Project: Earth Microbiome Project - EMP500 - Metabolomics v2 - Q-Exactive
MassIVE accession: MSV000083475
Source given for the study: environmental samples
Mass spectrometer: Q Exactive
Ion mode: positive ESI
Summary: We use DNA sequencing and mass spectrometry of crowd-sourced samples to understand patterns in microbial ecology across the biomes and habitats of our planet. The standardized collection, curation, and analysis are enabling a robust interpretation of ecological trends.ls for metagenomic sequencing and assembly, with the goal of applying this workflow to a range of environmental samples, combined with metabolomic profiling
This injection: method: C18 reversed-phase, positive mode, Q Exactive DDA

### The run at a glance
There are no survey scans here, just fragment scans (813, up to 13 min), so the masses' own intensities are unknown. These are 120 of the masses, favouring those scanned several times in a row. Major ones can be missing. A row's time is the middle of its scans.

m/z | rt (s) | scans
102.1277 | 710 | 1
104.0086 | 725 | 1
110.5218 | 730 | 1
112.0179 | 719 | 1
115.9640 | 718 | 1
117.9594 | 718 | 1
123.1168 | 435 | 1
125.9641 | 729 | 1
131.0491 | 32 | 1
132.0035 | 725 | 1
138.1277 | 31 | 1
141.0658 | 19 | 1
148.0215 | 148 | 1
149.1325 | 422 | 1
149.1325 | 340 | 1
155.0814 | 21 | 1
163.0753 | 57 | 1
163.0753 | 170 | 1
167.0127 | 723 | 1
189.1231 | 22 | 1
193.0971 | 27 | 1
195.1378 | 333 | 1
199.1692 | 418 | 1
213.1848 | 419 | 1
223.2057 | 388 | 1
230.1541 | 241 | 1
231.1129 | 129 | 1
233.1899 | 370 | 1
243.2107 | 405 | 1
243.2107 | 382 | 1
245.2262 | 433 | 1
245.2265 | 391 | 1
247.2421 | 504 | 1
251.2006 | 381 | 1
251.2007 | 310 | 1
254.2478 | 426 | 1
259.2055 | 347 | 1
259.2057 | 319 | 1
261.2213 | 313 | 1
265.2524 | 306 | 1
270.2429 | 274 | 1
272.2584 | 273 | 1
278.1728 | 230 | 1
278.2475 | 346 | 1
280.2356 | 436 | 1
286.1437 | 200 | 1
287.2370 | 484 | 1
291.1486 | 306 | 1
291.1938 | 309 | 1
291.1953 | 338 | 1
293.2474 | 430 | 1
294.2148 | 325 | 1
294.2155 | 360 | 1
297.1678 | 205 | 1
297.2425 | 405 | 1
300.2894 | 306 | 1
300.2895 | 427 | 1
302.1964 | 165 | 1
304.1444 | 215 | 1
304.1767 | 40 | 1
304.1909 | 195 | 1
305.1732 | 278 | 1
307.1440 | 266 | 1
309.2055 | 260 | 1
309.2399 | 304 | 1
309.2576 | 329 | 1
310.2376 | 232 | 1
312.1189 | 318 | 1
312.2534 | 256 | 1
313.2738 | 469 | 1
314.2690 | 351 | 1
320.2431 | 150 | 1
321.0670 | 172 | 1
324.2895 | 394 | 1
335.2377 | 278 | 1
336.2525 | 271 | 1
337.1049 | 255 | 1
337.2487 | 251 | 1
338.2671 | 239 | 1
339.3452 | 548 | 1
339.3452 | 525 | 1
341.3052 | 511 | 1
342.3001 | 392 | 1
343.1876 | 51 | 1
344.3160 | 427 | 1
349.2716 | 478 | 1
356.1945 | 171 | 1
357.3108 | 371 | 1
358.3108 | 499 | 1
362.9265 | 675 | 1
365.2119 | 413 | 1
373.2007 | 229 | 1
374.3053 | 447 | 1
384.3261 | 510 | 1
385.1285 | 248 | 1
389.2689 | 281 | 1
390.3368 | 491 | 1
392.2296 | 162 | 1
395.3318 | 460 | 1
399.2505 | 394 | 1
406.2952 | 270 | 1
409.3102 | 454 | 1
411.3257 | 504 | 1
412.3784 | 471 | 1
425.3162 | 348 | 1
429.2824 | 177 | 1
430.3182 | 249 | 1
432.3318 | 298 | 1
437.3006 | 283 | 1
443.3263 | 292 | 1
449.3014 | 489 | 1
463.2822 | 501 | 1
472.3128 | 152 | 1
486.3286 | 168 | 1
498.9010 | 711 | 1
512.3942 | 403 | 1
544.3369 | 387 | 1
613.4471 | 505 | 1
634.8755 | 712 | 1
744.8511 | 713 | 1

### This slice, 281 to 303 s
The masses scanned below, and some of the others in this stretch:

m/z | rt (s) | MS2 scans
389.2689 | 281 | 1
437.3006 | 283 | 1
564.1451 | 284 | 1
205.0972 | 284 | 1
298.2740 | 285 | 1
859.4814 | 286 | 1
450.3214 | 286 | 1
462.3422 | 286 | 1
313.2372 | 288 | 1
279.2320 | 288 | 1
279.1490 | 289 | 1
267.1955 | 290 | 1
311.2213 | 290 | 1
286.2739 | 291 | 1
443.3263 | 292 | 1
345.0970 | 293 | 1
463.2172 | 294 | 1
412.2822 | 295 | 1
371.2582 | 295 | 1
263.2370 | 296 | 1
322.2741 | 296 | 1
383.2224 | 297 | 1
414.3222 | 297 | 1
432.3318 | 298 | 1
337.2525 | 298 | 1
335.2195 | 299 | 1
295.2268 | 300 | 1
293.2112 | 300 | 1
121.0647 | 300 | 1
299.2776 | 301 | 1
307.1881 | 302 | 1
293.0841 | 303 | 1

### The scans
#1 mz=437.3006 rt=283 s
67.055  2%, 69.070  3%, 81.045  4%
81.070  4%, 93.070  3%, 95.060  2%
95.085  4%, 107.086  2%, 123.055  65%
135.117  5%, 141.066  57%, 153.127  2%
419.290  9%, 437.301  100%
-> Likely formula C24H40N2O5 ([M+H]+, ion C24H41N2O5+). Confidence 0.77.
Assigned peaks:
69.070: C5H9+
81.045: C4H5N2+
81.070: C6H9+
93.070: C7H9+
95.085: C7H11+
123.055: C6H7N2O+
135.117: C10H15+
141.066: C6H9N2O2+
419.290: C24H39N2O4+ loss of H2O
437.301: C24H41N2O5+ precursor

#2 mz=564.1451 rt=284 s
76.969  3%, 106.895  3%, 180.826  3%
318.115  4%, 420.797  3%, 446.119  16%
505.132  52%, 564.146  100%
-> Formula candidates: C31H27NNaO6S+ 0.10.

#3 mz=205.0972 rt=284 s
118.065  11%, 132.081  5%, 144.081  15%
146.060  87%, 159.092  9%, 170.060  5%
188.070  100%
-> Putatively Tryptophan (C11H12N2O2, [M+H]+): NC(Cc1c[nH]c2ccccc12)C(=O)O Ambiguous: O=C(O)CNCc1c[nH]c2ccccc12 fits too. Compound class: Organoheterocyclic compounds > Indoles and derivatives.
Assigned peaks:
118.065: C8H8N+ loss of C3H5NO2
132.081: C9H10N+ loss of C2H3NO2
144.081: C10H10N+ loss of CH3NO2
146.060: C9H8NO+ loss of C2H5NO
159.092: C10H11N2+ loss of CH2O2
170.060: C11H8NO+ loss of H2O + NH3
188.070: C11H10NO2+ loss of NH3

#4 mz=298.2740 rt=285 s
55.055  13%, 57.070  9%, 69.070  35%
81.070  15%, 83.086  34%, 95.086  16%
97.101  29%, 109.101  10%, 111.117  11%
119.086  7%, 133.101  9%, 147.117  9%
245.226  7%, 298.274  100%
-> The ion is C18H36NO2+. Confidence 1.00.
Assigned peaks:
55.055: C4H7+
57.070: C4H9+
69.070: C5H9+
81.070: C6H9+
83.086: C6H11+
95.086: C7H11+
97.101: C7H13+
109.101: C8H13+
111.117: C8H15+
119.086: C9H11+
133.101: C10H13+
147.117: C11H15+
245.226: C18H29+ loss of 2 H2O + NH3
298.274: C18H36NO2+ precursor

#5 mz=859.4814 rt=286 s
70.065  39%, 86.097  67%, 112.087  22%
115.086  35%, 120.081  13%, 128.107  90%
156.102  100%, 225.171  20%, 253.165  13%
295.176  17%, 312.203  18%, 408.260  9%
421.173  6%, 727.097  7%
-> Tentatively Malpinin A, CC=C(NC(=O)C(Cc1ccccc1)NC(=O)C(CC(C)C)NC(=O)C(CCCNC(=N)N)NC(=O)C(CC(C)C)NC(C)=O)C(=O)NC(Cc1c[nH]c2ccccc12)C(=O)O or a related isomer (C44H62N10O8, [M+H]+). Confidence 0.52. Likely class: Carboxylic acids and derivatives.
Assigned peaks:
70.065: C4H8N+
86.097: C5H12N+
112.087: C5H10N3+
115.086: C5H11N2O+
120.081: C8H10N+
128.107: C7H14NO+
156.102: C8H14NO2+
225.171: C11H21N4O+
312.203: C14H26N5O3+
421.173: C20H21N8O3+
Ranked candidates for C44H62N10O8 [M+H]+:
Malpinin A, CC=C(NC(=O)C(Cc1ccccc1)NC(=O)C(CC(C)C)NC(=O)C(CCCNC(=N)N)NC(=O)C(CC(C)C)NC(C)=O)C(=O)NC(Cc1c[nH]c2ccccc12)C(=O)O: 0.39
none of these: 0.61

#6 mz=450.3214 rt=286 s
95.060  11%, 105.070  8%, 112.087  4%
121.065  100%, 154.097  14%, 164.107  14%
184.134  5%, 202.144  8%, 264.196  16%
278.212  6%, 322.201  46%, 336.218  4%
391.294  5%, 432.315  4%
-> Formula candidates: C26H44NO5+ 0.83. Under C26H44NO5+: assigned product ions: 336.218 C19H30NO4+, 322.201 C18H28NO4+, 278.212 C17H28NO2+, 264.196 C16H26NO2+, 202.144 C10H20NO3+, 184.134 C10H18NO2+, 164.107 C10H14NO+, 121.065 C8H9O+, 105.070 C8H9+.

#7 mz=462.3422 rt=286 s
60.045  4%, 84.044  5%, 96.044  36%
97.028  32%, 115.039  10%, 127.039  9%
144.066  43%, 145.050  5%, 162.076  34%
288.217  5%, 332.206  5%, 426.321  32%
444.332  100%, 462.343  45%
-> Likely formula C24H47NO7 ([M+H]+, ion C24H48NO7+). Confidence 0.93.
Assigned peaks:
60.045: C2H6NO+
84.044: C4H6NO+
96.044: C5H6NO+
97.028: C5H5O2+
115.039: C5H7O3+
127.039: C6H7O3+
144.066: C6H10NO3+
145.050: C6H9O4+
162.076: C6H12NO4+
288.217: C15H30NO4+
332.206: C16H30NO6+
426.321: C24H44NO5+ loss of 2 H2O
444.332: C24H46NO6+ loss of H2O
462.343: C24H48NO7+ precursor

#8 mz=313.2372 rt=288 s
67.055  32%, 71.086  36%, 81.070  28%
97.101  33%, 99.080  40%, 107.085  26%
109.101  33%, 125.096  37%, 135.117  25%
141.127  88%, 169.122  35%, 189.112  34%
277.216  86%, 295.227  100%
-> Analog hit: FA 18:2;O3 | [M+H-H2O]+ | delta +2.0157 | +H2. 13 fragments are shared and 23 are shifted. That gives C18H33O4+. The link is tentative.
Assigned peaks:
67.055: C5H7+
71.086: C5H11+
81.070: C6H9+
97.101: C7H13+
99.080: C6H11O+
107.085: C8H11+
109.101: C8H13+
125.096: C8H13O+
135.117: C10H15+
277.216: C18H29O2+ loss of 2 H2O
295.227: C18H31O3+ loss of H2O

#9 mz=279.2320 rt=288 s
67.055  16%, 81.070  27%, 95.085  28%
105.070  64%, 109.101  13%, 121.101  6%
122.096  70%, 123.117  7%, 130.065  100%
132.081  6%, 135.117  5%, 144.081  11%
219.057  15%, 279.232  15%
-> The ion is C18H31O2+.

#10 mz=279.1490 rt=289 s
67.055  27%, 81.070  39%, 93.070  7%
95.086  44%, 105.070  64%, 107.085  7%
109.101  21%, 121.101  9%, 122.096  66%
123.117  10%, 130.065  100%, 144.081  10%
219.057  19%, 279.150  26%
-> Likely formula C18H18N2O ([M+H]+, ion C18H19N2O+). Confidence 0.99. Likely class: Indoles and derivatives.
Assigned peaks:
67.055: C5H7+
81.070: C6H9+
93.070: C7H9+
95.086: C7H11+
105.070: C8H9+
107.085: C8H11+
109.101: C8H13+
122.096: C8H12N+
130.065: C9H8N+
144.081: C10H10N+
279.150: C18H19N2O+ precursor
Ranked candidates for C18H18N2O [M+H]+:
2-(1H-indol-3-yl)-N-(2-phenylethyl)acetamide, O=C(Cc1c[nH]c2ccccc12)NCCc1ccccc1 (in silico): 0.18
none of these: 0.82

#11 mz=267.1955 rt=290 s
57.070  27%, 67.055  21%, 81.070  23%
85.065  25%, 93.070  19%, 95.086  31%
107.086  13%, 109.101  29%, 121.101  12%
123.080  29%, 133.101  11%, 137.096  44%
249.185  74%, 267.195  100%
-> The ion is C16H27O3+. Confidence 1.00.
Assigned peaks:
57.070: C4H9+
67.055: C5H7+
81.070: C6H9+
85.065: C5H9O+
93.070: C7H9+
95.086: C7H11+
107.086: C8H11+
109.101: C8H13+
123.080: C8H11O+
133.101: C10H13+
137.096: C9H13O+
249.185: C16H25O2+ loss of H2O
267.195: C16H27O3+ precursor

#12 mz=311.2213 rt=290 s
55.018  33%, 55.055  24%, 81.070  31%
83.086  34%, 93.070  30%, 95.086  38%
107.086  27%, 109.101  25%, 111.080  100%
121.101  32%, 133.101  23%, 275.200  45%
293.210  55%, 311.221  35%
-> The ion is C18H31O4+. Confidence 1.00.
Assigned peaks:
55.018: C3H3O+
55.055: C4H7+
81.070: C6H9+
83.086: C6H11+
93.070: C7H9+
95.086: C7H11+
107.086: C8H11+
109.101: C8H13+
111.080: C7H11O+
133.101: C10H13+
275.200: C18H27O2+ loss of 2 H2O
293.210: C18H29O3+ loss of H2O
311.221: C18H31O4+ precursor

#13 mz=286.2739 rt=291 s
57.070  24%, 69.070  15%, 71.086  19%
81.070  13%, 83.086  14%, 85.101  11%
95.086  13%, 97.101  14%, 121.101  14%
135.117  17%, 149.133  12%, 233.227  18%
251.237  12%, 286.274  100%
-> The ion is C17H36NO2+. Confidence 0.99. Likely class: Fatty Acyls.
Assigned peaks:
57.070: C4H9+
69.070: C5H9+
71.086: C5H11+
81.070: C6H9+
83.086: C6H11+
85.101: C6H13+
95.086: C7H11+
97.101: C7H13+
135.117: C10H15+
149.133: C11H17+
233.227: C17H29+ loss of 2 H2O + NH3
251.237: C17H31O+ loss of H2O + NH3
286.274: C17H36NO2+ precursor

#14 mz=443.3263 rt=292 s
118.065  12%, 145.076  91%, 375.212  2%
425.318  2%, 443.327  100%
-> Tentative composition C27H43N2O3+. Confidence 0.50.
Assigned peaks:
118.065: C8H8N+
145.076: C9H9N2+
443.327: C27H43N2O3+ precursor

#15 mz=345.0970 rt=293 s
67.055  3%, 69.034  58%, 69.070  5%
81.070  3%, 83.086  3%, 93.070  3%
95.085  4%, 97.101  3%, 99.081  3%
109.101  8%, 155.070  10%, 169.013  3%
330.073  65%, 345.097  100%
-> [M+H]+ of C18H16O7, probably Eupatilin, COc1ccc(-c2cc(=O)c3c(O)c(OC)c(O)cc3o2)cc1OC. Confidence 0.75. Likely class: Flavonoids.
Assigned peaks:
69.034: C4H5O+
69.070: C5H9+
81.070: C6H9+
83.086: C6H11+
93.070: C7H9+
95.085: C7H11+
99.081: C6H11O+
155.070: C8H11O3+
330.073: C17H14O7+•
345.097: C18H17O7+ precursor
Ranked candidates for C18H16O7 [M+H]+:
Eupatilin, COc1ccc(-c2cc(=O)c3c(O)c(OC)c(O)cc3o2)cc1OC: 0.75
Nevadensin, COc1ccc(-c2cc(=O)c3c(O)c(OC)c(O)c(OC)c3o2)cc1: 0.03
none of these: 0.22

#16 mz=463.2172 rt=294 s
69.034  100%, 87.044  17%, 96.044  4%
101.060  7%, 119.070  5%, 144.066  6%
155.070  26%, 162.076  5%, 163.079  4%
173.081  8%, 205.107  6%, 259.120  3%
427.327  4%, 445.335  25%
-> Likely formula C21H34O11 ([M+H]+, ion C21H35O11+). Confidence 0.86. Likely class: Carboxylic acids and derivatives.
Assigned peaks:
69.034: C4H5O+
87.044: C4H7O2+
101.060: C5H9O2+
119.070: C5H11O3+
155.070: C8H11O3+
173.081: C8H13O4+
205.107: C9H17O5+
Ranked candidates for C21H34O11 [M+H]+:
COC(=O)CC(C)OC(=O)CC(C)OC(=O)CC(C)OC(=O)CC(C)OC(=O)CC(C)O (in silico): 0.19
none of these: 0.81

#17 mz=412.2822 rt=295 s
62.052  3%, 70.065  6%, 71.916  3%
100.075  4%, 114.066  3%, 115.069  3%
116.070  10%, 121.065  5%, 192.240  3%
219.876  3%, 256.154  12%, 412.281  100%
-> The ion is C24H39NNaO3+. Another ion of the same compound would help confirm this.

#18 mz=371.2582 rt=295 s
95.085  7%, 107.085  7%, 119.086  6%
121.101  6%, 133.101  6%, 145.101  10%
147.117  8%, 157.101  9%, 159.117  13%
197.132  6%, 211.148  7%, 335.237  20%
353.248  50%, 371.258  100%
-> The ion is C24H35O3+. Confidence 1.00. Likely class: Steroids and steroid derivatives.
Assigned peaks:
95.085: C7H11+
107.085: C8H11+
119.086: C9H11+
133.101: C10H13+
145.101: C11H13+
147.117: C11H15+
157.101: C12H13+
159.117: C12H15+
197.132: C15H17+
211.148: C16H19+
335.237: C24H31O+ loss of 2 H2O
353.248: C24H33O2+ loss of H2O
371.258: C24H35O3+ precursor

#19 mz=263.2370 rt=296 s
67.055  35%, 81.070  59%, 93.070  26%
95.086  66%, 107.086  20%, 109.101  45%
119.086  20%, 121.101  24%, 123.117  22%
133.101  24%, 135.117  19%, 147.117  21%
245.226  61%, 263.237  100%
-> The ion is C18H31O+. Confidence 1.00. Likely class: Fatty Acyls.
Assigned peaks:
67.055: C5H7+
81.070: C6H9+
93.070: C7H9+
95.086: C7H11+
107.086: C8H11+
109.101: C8H13+
119.086: C9H11+
123.117: C9H15+
133.101: C10H13+
135.117: C10H15+
147.117: C11H15+
245.226: C18H29+ loss of H2O
263.237: C18H31O+ precursor

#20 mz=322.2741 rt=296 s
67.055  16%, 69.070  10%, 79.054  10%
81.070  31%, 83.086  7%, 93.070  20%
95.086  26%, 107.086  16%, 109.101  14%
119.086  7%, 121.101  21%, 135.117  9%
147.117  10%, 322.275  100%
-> The ion is C20H36NO2+. Confidence 1.00.
Assigned peaks:
67.055: C5H7+
69.070: C5H9+
79.054: C6H7+
81.070: C6H9+
83.086: C6H11+
93.070: C7H9+
95.086: C7H11+
107.086: C8H11+
109.101: C8H13+
119.086: C9H11+
135.117: C10H15+
147.117: C11H15+
322.275: C20H36NO2+ precursor

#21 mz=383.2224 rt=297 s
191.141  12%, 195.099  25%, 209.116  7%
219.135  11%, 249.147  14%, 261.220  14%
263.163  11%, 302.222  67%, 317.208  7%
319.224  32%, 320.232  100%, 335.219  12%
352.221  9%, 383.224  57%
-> Tentative composition C24H31O4+. A better scan would help confirm this.

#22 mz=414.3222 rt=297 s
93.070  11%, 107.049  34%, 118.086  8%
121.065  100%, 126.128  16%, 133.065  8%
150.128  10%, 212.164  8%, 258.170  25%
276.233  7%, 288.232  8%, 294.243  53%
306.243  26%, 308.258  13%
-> Tentative composition C23H44NO5+. A better scan would help confirm this. Confidence 0.75.
Assigned peaks:
93.070: C7H9+
107.049: C7H7O+
118.086: C5H12NO2+
121.065: C8H9O+
126.128: C8H16N+
133.065: C9H9O+
150.128: C10H16N+
212.164: C12H22NO2+
258.170: C13H24NO4+
294.243: C18H32NO2+
308.258: C19H34NO2+

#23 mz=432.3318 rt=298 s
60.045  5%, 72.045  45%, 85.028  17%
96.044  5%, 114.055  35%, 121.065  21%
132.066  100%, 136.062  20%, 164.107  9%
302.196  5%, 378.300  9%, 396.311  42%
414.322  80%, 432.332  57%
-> Likely formula C23H45NO6 ([M+H]+, ion C23H46NO6+). Confidence 0.75.
Assigned peaks:
60.045: C2H6NO+
72.045: C3H6NO+
85.028: C4H5O2+
96.044: C5H6NO+
114.055: C5H8NO2+
121.065: C8H9O+
132.066: C5H10NO3+
164.107: C10H14NO+
302.196: C15H28NO5+
378.300: C23H40NO3+ loss of 3 H2O
396.311: C23H42NO4+ loss of 2 H2O
414.322: C23H44NO5+ loss of H2O
432.332: C23H46NO6+ precursor

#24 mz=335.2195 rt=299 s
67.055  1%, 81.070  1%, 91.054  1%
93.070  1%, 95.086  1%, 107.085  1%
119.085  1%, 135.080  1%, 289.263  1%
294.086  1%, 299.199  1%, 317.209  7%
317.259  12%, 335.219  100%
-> Likely formula C18H32O4 ([M+Na]+, ion C18H32NaO4+).

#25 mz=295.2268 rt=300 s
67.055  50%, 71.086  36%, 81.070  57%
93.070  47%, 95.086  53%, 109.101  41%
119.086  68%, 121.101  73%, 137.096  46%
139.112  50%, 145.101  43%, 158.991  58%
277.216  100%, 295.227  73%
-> The ion is C18H31O3+. Confidence 1.00.
Assigned peaks:
67.055: C5H7+
71.086: C5H11+
81.070: C6H9+
93.070: C7H9+
95.086: C7H11+
109.101: C8H13+
119.086: C9H11+
137.096: C9H13O+
139.112: C9H15O+
145.101: C11H13+
277.216: C18H29O2+ loss of H2O
295.227: C18H31O3+ precursor

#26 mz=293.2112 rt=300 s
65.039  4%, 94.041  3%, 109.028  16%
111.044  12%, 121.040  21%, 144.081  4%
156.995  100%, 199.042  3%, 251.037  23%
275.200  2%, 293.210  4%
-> The ion is C18H29O3+. A better scan would help confirm this. Much of the strong signal is not assigned to this ion.

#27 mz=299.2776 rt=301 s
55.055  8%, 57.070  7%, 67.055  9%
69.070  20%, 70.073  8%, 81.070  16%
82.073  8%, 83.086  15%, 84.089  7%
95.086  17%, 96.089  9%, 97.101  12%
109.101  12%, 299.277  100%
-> Fragments with one fitting formula: 97.101 C7H13+, 95.086 C7H11+, 83.086 C6H11+, 81.070 C6H9+, 69.070 C5H9+, 67.055 C5H7+, 57.070 C4H9+.

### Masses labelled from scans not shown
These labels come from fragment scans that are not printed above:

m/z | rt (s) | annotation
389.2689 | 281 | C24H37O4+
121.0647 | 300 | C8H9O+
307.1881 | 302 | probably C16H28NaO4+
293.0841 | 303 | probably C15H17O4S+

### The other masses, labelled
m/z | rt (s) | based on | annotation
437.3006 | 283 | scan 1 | probably C24H40N2O5 [M+H]+
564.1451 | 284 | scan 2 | unlabelled
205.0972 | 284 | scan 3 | putatively Tryptophan or an isomer, C11H12N2O2 [M+H]+
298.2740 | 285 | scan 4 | C18H36NO2+
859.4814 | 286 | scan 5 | tentatively Malpinin A or an isomer, C44H62N10O8 [M+H]+
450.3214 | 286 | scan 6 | unlabelled
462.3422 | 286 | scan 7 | probably C24H47NO7 [M+H]+
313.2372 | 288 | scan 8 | C18H33O4+
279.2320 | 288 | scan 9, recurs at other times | probably C18H31O2+ (perhaps background, or a peak's tail)
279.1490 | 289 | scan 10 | probably C18H18N2O [M+H]+
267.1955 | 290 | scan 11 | C16H27O3+
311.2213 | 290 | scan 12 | C18H31O4+
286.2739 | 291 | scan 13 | C17H36NO2+
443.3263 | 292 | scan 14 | tentatively C27H43N2O3+
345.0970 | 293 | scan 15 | likely Eupatilin, C18H16O7 [M+H]+
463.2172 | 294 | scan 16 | probably C21H34O11 [M+H]+
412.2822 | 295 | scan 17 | probably C24H39NNaO3+
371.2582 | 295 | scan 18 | C24H35O3+
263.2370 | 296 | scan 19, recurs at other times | C18H31O+ (perhaps background, or a peak's tail)
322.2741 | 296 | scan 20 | C20H36NO2+
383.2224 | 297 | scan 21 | tentatively C24H31O4+
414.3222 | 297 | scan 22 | tentatively C23H44NO5+
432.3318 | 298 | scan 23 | probably C23H45NO6 [M+H]+
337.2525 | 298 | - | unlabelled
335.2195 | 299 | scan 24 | probably C18H32O4 [M+Na]+
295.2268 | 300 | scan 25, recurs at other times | C18H31O3+ (perhaps background, or a peak's tail)
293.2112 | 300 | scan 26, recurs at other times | probably C18H29O3+ (the spectrum may be mixed) (perhaps background, or a peak's tail)
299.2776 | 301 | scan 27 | unlabelled